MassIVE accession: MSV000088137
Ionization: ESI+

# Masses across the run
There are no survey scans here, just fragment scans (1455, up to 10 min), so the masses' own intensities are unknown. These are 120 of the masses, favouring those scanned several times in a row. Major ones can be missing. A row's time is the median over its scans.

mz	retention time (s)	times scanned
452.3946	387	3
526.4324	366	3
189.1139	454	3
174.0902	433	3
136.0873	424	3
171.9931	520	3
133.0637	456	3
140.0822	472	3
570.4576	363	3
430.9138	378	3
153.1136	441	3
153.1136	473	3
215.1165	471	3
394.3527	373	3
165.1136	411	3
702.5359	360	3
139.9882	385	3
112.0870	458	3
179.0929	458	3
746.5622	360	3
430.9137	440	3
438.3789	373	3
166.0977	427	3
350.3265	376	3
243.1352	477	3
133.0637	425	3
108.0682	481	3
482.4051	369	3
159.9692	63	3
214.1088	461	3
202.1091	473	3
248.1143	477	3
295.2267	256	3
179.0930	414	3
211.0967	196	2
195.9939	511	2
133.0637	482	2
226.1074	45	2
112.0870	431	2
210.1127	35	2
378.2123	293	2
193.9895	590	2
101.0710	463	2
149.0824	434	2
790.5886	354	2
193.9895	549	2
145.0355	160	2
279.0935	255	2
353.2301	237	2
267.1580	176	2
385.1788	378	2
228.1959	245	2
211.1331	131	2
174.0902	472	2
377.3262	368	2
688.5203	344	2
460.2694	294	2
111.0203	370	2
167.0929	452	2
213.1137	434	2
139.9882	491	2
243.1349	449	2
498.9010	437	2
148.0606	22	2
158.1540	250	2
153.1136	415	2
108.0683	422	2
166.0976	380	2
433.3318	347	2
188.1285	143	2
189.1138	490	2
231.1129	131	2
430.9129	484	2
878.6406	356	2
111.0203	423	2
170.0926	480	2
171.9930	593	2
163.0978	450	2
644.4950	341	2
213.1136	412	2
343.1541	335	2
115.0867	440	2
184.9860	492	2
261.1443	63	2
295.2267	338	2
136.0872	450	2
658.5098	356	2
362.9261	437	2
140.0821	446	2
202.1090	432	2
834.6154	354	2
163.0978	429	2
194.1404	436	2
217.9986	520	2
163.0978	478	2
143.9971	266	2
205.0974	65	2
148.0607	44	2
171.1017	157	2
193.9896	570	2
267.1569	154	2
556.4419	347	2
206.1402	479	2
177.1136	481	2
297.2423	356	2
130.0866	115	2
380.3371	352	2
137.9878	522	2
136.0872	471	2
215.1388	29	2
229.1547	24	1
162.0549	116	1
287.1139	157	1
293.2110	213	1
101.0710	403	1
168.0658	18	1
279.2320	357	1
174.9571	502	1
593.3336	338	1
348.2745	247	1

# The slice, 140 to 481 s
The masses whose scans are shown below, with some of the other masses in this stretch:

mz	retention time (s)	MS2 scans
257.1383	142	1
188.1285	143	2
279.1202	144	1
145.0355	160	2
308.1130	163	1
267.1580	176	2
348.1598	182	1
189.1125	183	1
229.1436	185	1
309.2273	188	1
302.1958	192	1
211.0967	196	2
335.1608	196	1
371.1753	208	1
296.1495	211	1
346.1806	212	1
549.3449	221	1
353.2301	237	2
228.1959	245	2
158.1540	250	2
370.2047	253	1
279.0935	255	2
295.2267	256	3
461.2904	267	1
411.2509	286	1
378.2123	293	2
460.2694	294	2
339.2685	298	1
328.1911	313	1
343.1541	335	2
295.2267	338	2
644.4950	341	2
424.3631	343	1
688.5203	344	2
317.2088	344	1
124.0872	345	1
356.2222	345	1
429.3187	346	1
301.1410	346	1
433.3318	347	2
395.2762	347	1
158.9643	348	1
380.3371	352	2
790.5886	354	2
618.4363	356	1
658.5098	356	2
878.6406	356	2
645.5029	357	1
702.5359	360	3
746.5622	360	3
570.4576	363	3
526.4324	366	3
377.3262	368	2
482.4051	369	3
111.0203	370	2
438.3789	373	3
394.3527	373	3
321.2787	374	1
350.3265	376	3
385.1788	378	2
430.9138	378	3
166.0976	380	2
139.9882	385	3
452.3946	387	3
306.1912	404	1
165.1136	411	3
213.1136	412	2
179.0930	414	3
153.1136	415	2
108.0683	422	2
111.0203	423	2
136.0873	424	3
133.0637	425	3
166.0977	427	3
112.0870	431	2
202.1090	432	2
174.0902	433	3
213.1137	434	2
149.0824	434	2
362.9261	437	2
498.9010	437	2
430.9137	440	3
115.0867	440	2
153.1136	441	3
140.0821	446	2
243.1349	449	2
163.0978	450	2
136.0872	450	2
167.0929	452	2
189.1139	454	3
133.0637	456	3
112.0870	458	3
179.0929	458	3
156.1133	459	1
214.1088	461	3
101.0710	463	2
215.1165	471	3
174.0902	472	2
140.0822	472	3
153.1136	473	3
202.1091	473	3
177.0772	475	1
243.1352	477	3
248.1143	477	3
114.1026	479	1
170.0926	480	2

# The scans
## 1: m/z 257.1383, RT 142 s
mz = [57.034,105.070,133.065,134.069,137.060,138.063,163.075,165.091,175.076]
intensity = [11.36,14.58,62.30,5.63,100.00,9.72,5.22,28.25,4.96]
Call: [M+H]+ of C13H20O5; best candidate, uncertain: 2-[4-(3-Hydroxypropyl)-2-methoxyphenoxy]-1,3-propanediol, COc1cc(CCCO)ccc1OC(CO)CO. Class: Phenol ethers.
Chance of each structure for C13H20O5 [M+H]+:
  2-[4-(3-Hydroxypropyl)-2-methoxyphenoxy]-1,3-propanediol, COc1cc(CCCO)ccc1OC(CO)CO, p=0.64
  not listed, p=0.36

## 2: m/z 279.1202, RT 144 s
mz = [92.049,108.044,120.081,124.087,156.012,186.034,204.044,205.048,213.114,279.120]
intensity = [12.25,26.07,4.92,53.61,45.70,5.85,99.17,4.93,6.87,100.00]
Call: Elutes with scan 1, and the two masses fit one molecule, C13H20O5, as [M+H]+ there and [M+Na]+ here. The ion is then C13H20NaO5+.

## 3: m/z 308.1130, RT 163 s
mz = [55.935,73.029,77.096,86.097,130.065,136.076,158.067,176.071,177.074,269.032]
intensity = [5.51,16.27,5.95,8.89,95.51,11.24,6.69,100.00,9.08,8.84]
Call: C15H18NO6+; most likely C15H17NO6 as [M+H]+. No structure assigned. Class: Nucleoside and nucleotide analogues.

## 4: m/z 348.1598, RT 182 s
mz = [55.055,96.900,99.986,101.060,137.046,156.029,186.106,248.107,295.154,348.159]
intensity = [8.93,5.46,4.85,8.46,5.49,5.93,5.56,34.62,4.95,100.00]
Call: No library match. No formula scored well. Small ions: 156.029 C6H6NO4+, 137.046 C5H5N4O+, 101.060 C5H9O2+.

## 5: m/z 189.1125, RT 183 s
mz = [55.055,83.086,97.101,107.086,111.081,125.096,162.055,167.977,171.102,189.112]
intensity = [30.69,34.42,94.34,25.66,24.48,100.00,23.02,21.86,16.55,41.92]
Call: C9H17O4+; most likely C9H16O4 as [M+H]+. No structure assigned. Class: Fatty Acyls.
Chance of each structure for C9H16O4 [M+H]+:
  Azelaic acid, O=C(O)CCCCCCCC(=O)O, p=0.49
  3-ethylheptanedioic acid, CCC(CCCC(=O)O)CC(=O)O, p=0.03
  3,4-dimethylheptanedioic acid, CC(CCC(=O)O)C(C)CC(=O)O, p=0.03
  not listed, p=0.45

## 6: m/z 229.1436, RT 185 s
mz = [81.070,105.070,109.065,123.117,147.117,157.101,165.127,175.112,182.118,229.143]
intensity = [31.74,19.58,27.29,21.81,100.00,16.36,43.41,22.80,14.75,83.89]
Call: Level 3: C12H20O4 | [M+H]+ | FA 12:2;O2 or isomer. (fatty acid)

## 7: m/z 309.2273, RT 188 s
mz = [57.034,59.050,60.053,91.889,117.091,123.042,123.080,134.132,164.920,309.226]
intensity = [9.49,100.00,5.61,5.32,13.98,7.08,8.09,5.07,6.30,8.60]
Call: C15H33O6+; most likely C15H32O6 as [M+H]+. No structure assigned. Class: Organooxygen compounds.
Chance of each structure for C15H32O6 [M+H]+:
  PPG (5), CC(O)COC(C)COC(C)COC(C)COC(C)CO, p=0.28
  CC(O)COCC(C)OC(C)COCC(C)OC(C)CO, p=0.08
  CC(O)COC(C)COCC(C)OCC(C)OCC(C)O, p=0.04
  OCCCOCCCOCCCOCCCOCCCO, p=0.03
  not listed, p=0.57

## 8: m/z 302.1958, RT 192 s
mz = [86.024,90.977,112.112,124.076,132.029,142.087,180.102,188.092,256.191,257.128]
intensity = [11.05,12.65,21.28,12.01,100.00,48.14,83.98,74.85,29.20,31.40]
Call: C15H28NO5+; most likely C15H27NO5 as [M+H]+. No structure assigned. Class: Carboxylic acids and derivatives.

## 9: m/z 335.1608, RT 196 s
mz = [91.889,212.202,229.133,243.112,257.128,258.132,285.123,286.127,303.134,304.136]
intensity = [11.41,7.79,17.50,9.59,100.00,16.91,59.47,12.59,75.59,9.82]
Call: C17H23N2O5+; most likely C17H22N2O5 as [M+H]+. No structure assigned. This scan alone may not settle the call.

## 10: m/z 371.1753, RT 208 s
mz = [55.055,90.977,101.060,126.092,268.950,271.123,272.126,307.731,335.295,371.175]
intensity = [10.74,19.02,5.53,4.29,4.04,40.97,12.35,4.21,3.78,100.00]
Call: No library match. No formula scored well. Small ions: 126.092 C7H12NO+, 101.060 C5H9O2+, 55.055 C4H7+.

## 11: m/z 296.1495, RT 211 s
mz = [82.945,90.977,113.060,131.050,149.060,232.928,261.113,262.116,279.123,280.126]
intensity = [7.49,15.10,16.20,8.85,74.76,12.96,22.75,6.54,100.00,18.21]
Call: C15H22NO5+; most likely C15H18O5 as [M+NH4]+. No structure assigned.
Chance of each structure for C15H18O5 [M+NH4]+:
  CC(CC(=O)CC(C)c1ccc(C(=O)O)cc1)C(=O)O (in silico), p=0.12
  not listed, p=0.88

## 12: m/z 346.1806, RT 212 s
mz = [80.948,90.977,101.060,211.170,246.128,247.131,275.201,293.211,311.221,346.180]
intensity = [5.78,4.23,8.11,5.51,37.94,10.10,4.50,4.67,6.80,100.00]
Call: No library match. Ranked ion formulas (unconfirmed): C23H24NO2+, score 0.19. Small ions: 101.060 C5H9O2+.

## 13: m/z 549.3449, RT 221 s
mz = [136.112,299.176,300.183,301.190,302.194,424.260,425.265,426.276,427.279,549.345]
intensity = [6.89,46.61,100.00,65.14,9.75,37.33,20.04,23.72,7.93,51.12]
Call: C32H45N4O4+; most likely C32H44N4O4 as [M+H]+. No structure assigned. Class: Tetrapyrroles and derivatives.

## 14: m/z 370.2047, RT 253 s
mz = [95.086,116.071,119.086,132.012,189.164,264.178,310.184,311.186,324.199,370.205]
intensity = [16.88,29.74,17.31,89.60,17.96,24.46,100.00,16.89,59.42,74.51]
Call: C19H32NO4S+; most likely C19H31NO4S as [M+H]+. No structure assigned. Class: Carboxylic acids and derivatives.

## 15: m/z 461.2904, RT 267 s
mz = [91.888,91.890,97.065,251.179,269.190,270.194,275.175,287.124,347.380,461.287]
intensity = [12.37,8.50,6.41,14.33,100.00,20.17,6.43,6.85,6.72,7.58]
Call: Ion formula probably C27H41O6+. Class: Steroids and steroid derivatives. This scan alone may not settle the call.

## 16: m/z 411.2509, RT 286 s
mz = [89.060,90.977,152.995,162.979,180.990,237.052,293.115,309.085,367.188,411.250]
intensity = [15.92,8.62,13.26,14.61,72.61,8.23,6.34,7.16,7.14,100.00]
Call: C24H36NaO4+; most likely C24H36O4 as [M+Na]+. No structure assigned. Class: Steroids and steroid derivatives. Another ion of the same compound would help confirm this.

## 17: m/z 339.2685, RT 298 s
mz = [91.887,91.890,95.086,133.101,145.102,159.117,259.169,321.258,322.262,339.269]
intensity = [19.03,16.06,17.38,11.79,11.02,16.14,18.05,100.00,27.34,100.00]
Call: Ion formula probably C24H35O+.

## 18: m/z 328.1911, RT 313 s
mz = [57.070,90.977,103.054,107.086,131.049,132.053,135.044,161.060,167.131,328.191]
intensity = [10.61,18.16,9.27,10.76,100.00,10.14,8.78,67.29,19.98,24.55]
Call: Composition C20H26NO3+; not identified further. Class: Benzodioxoles.

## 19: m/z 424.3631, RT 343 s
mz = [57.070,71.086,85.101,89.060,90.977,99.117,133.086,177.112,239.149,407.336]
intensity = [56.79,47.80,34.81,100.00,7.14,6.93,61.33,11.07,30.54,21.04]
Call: [M+NH4]+ of C22H46O6; a weak lead is Laureth-5, CCCCCCCCCCCCOCCOCCOCCOCCOCCO or something close to it. Class: Organooxygen compounds.

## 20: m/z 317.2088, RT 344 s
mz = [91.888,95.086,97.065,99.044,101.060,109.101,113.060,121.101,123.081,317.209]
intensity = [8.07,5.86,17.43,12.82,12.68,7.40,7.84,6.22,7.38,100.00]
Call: C18H30NaO3+; most likely C18H30O3 as [M+Na]+. No structure assigned. This scan alone may not settle the call.
Chance of each structure for C18H30O3 [M+Na]+:
  8-(5-hexylfuran-2-yl)octanoic acid, CCCCCCc1ccc(CCCCCCCC(=O)O)o1, p=0.18
  10-(5-butylfuran-2-yl)decanoic acid, CCCCc1ccc(CCCCCCCCCC(=O)O)o1, p=0.04
  5-pentyl-2-furannonanoic acid, CCCCCc1ccc(CCCCCCCCC(=O)O)o1, p=0.03
  not listed, p=0.75

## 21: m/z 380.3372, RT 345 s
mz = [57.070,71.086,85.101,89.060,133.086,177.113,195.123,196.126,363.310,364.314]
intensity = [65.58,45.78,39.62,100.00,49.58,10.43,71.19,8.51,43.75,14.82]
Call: Likely 3,6,9,12-Tetraoxatetracosan-1-ol, CCCCCCCCCCCCOCCOCCOCCOCCO or a close isomer (C20H42O5, [M+NH4]+). Class: Organooxygen compounds.

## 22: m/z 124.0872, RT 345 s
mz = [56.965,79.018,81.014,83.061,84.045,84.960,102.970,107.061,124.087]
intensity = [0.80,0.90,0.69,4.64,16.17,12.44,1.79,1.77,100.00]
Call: Ion formula probably C6H10N3+. The call may need more than this one scan.

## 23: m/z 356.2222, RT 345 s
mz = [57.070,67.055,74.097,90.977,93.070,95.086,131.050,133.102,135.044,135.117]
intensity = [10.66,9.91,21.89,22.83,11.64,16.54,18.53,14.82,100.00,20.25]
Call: Composition C22H30NO3+; not identified further. Class: Benzodioxoles.

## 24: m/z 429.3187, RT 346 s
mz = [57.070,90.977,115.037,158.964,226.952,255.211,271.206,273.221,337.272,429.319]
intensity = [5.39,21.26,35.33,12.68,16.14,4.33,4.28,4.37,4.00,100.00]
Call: Appears at about the same time as scan 19, and together they fit one molecule, C22H46O6, as [M+NH4]+ there and [M+Na]+ here. So this ion is probably C22H46NaO6+.

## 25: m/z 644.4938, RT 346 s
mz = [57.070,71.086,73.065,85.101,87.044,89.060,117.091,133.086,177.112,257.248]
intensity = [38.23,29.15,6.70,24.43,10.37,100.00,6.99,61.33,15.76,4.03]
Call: [M+NH4]+ of C32H66O11; a weak lead is CCCCCCCCCCCCOCCOCCOCCOCCOCCOCCOCCOCCOCCOCCO or something close to it. Class: Organooxygen compounds.

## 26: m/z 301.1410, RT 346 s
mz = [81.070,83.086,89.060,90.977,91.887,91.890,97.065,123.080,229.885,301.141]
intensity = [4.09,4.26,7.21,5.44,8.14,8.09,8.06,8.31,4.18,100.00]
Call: C16H22NaO4+; most likely C16H22O4 as [M+Na]+. No structure assigned. This scan alone may not settle the call.
Chance of each structure for C16H22O4 [M+Na]+:
  Dibutyl phthalate, CCCCOC(=O)c1ccccc1C(=O)OCCCC, p=0.24
  not listed, p=0.76

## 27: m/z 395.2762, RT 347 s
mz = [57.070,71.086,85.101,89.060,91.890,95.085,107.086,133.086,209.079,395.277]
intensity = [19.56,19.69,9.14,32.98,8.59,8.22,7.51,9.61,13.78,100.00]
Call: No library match. No formula scored well. Small ions: 133.086 C6H13O3+, 89.060 C4H9O2+, 85.101 C6H13+, 71.086 C5H11+, 57.070 C4H9+. Commonly read as 133.086 (polyethylene glycol unit), 89.060 (polyethylene glycol unit), though other structures fit.

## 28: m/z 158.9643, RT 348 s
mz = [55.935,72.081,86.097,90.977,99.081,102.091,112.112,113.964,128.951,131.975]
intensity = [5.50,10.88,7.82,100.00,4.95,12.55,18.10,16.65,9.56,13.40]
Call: Reads as salt cluster ion. This scan alone may not settle the call.

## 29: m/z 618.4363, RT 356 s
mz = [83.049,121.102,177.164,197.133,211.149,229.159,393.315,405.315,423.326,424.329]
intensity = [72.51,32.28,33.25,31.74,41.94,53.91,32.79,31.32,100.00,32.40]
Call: Ion formula probably C36H60NO7+.

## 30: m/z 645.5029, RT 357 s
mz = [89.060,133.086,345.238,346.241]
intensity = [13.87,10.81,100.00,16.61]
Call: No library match. No formula scored well. Small ions: 133.086 C6H13O3+, 89.060 C4H9O2+.

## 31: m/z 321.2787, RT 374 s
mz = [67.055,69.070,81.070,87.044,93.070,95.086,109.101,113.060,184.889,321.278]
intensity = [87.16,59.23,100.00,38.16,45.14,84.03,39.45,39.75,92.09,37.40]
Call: Composition C21H37O2+; not identified further.

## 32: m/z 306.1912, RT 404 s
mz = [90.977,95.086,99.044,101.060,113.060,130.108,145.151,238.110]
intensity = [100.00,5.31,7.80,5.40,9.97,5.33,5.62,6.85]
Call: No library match. No formula scored well. Small ions: 113.060 C6H9O2+, 101.060 C5H9O2+, 99.044 C5H7O2+, 95.086 C7H11+.

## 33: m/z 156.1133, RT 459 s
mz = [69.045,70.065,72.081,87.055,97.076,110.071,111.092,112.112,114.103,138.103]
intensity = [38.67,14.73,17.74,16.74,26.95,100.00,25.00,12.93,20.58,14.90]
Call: C7H14N3O+; most likely C7H13N3O as [M+H]+. No structure assigned.

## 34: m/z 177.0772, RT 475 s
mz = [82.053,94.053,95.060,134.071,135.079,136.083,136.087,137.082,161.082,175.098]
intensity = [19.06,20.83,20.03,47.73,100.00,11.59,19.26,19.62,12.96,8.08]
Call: Ion formula probably C8H9N4O+.

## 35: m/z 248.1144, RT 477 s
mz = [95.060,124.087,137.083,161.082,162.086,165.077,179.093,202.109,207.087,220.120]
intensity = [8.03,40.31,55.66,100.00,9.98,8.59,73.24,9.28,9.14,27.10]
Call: Ion formula probably C11H14N5O2+.

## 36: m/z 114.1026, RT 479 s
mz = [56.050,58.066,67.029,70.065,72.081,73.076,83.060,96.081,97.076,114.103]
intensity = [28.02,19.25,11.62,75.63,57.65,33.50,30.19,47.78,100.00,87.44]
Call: Composition C5H12N3+; not identified further.

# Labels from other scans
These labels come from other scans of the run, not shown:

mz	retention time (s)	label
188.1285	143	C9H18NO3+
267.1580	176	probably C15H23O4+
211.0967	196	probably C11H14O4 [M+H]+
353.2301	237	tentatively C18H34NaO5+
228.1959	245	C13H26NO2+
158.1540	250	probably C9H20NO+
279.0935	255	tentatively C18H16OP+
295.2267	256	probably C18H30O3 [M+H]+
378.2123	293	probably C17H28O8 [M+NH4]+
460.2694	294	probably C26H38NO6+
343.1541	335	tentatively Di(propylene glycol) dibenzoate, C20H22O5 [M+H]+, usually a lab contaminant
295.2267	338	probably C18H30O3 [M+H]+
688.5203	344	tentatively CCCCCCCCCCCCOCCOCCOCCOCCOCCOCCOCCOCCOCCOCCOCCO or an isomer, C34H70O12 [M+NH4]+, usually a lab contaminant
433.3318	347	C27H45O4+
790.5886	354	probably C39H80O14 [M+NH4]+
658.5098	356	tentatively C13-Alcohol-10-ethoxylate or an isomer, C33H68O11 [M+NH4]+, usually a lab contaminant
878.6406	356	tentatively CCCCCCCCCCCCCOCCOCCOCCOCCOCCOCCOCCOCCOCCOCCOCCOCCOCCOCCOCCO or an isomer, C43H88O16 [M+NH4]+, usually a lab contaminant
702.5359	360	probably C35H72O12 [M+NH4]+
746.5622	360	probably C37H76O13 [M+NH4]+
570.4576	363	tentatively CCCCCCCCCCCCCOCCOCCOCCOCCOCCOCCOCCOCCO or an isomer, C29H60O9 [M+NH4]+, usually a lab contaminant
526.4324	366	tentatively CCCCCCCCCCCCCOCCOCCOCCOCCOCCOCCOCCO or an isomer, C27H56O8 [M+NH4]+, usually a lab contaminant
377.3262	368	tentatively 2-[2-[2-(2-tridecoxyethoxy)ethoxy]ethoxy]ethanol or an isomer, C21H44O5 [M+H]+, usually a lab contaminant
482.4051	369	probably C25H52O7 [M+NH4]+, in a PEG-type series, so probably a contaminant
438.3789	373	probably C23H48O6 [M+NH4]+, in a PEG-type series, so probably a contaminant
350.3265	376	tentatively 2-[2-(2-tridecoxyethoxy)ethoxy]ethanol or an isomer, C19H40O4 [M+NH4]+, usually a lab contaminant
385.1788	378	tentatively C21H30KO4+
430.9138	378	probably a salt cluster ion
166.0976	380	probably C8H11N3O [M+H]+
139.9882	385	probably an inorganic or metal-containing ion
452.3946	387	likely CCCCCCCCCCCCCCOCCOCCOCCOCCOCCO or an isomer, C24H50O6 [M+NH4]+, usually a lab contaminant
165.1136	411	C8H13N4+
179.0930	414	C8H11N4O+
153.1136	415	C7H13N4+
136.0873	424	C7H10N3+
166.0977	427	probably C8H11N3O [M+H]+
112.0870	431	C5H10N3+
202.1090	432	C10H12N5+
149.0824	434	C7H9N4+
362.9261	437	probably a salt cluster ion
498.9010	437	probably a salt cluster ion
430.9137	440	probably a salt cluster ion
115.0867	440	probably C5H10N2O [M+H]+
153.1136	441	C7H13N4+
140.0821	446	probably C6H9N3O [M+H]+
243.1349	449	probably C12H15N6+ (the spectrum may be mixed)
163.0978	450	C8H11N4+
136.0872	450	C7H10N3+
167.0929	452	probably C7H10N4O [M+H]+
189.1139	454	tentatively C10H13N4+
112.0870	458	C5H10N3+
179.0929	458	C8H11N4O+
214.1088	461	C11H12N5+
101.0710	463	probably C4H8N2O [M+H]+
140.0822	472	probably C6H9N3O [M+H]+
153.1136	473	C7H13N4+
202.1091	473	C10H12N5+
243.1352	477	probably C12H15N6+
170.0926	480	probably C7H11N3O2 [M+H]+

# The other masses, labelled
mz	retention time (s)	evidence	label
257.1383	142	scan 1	tentatively 2-[4-(3-Hydroxypropyl)-2-methoxyphenoxy]-1,3-propanediol, C13H20O5 [M+H]+
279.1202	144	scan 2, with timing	probably [M+Na]+ of the molecule that gives 257.1383 (C13H20O5)
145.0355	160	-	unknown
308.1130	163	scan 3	probably C15H17NO6 [M+H]+
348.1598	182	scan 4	unknown
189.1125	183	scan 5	probably C9H16O4 [M+H]+
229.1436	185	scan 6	tentatively FA 12:2;O2 or an isomer, C12H20O4 [M+H]+
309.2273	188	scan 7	probably C15H32O6 [M+H]+
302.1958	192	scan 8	probably C15H27NO5 [M+H]+
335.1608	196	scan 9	probably C17H22N2O5 [M+H]+
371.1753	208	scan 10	unknown
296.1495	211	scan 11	probably C15H18O5 [M+NH4]+
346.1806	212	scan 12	unknown
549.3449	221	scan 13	probably C32H44N4O4 [M+H]+
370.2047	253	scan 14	probably C19H31NO4S [M+H]+
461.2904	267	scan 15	tentatively C27H41O6+
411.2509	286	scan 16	probably C24H36O4 [M+Na]+
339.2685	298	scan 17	tentatively C24H35O+
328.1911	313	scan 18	C20H26NO3+
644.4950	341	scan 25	tentatively CCCCCCCCCCCCOCCOCCOCCOCCOCCOCCOCCOCCOCCOCCO or an isomer, C32H66O11 [M+NH4]+, usually a lab contaminant
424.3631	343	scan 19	tentatively Laureth-5 or an isomer, C22H46O6 [M+NH4]+, usually a lab contaminant
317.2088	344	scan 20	probably C18H30O3 [M+Na]+
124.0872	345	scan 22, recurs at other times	tentatively C6H10N3+ (perhaps background, or a peak's tail)
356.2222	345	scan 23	C22H30NO3+
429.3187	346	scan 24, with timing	probably [M+Na]+ of the molecule that gives 424.3631 (tentatively Laureth-5 or an isomer), usually a lab contaminant
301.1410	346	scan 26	probably C16H22O4 [M+Na]+
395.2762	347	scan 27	unknown
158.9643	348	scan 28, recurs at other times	probably a salt cluster ion (perhaps background, or a peak's tail)
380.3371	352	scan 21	likely 3,6,9,12-Tetraoxatetracosan-1-ol or an isomer, C20H42O5 [M+NH4]+, usually a lab contaminant
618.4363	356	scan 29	tentatively C36H60NO7+
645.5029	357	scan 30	unknown
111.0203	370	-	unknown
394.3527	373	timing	probably [M+NH4]+ of the molecule that gives 377.3262 (C21H44O5), usually a lab contaminant
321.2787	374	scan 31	C21H37O2+
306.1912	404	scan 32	unknown
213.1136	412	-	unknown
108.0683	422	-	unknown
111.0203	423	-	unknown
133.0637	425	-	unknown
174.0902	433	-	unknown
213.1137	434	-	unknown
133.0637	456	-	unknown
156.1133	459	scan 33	probably C7H13N3O [M+H]+
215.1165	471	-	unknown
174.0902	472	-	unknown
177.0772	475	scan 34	tentatively C8H9N4O+
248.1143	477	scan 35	tentatively C11H14N5O2+
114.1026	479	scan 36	C5H12N3+

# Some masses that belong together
- At 142 s, 2 masses probably come from one molecule, tentatively 2-[4-(3-Hydroxypropyl)-2-methoxyphenoxy]-1,3-propanediol (C13H20O5): 257.1383 [M+H]+ and 279.1202 [M+Na]+.
- At 343 s, 2 masses probably come from one molecule, tentatively Laureth-5 or an isomer (C22H46O6), usually a lab contaminant: 424.3631 [M+NH4]+ and 429.3187 [M+Na]+.
- At 368 s, 2 masses probably come from one molecule, tentatively 2-[2-[2-(2-tridecoxyethoxy)ethoxy]ethoxy]ethanol or an isomer (C21H44O5), usually a lab contaminant: 377.3262 [M+H]+ and 394.3527 [M+NH4]+.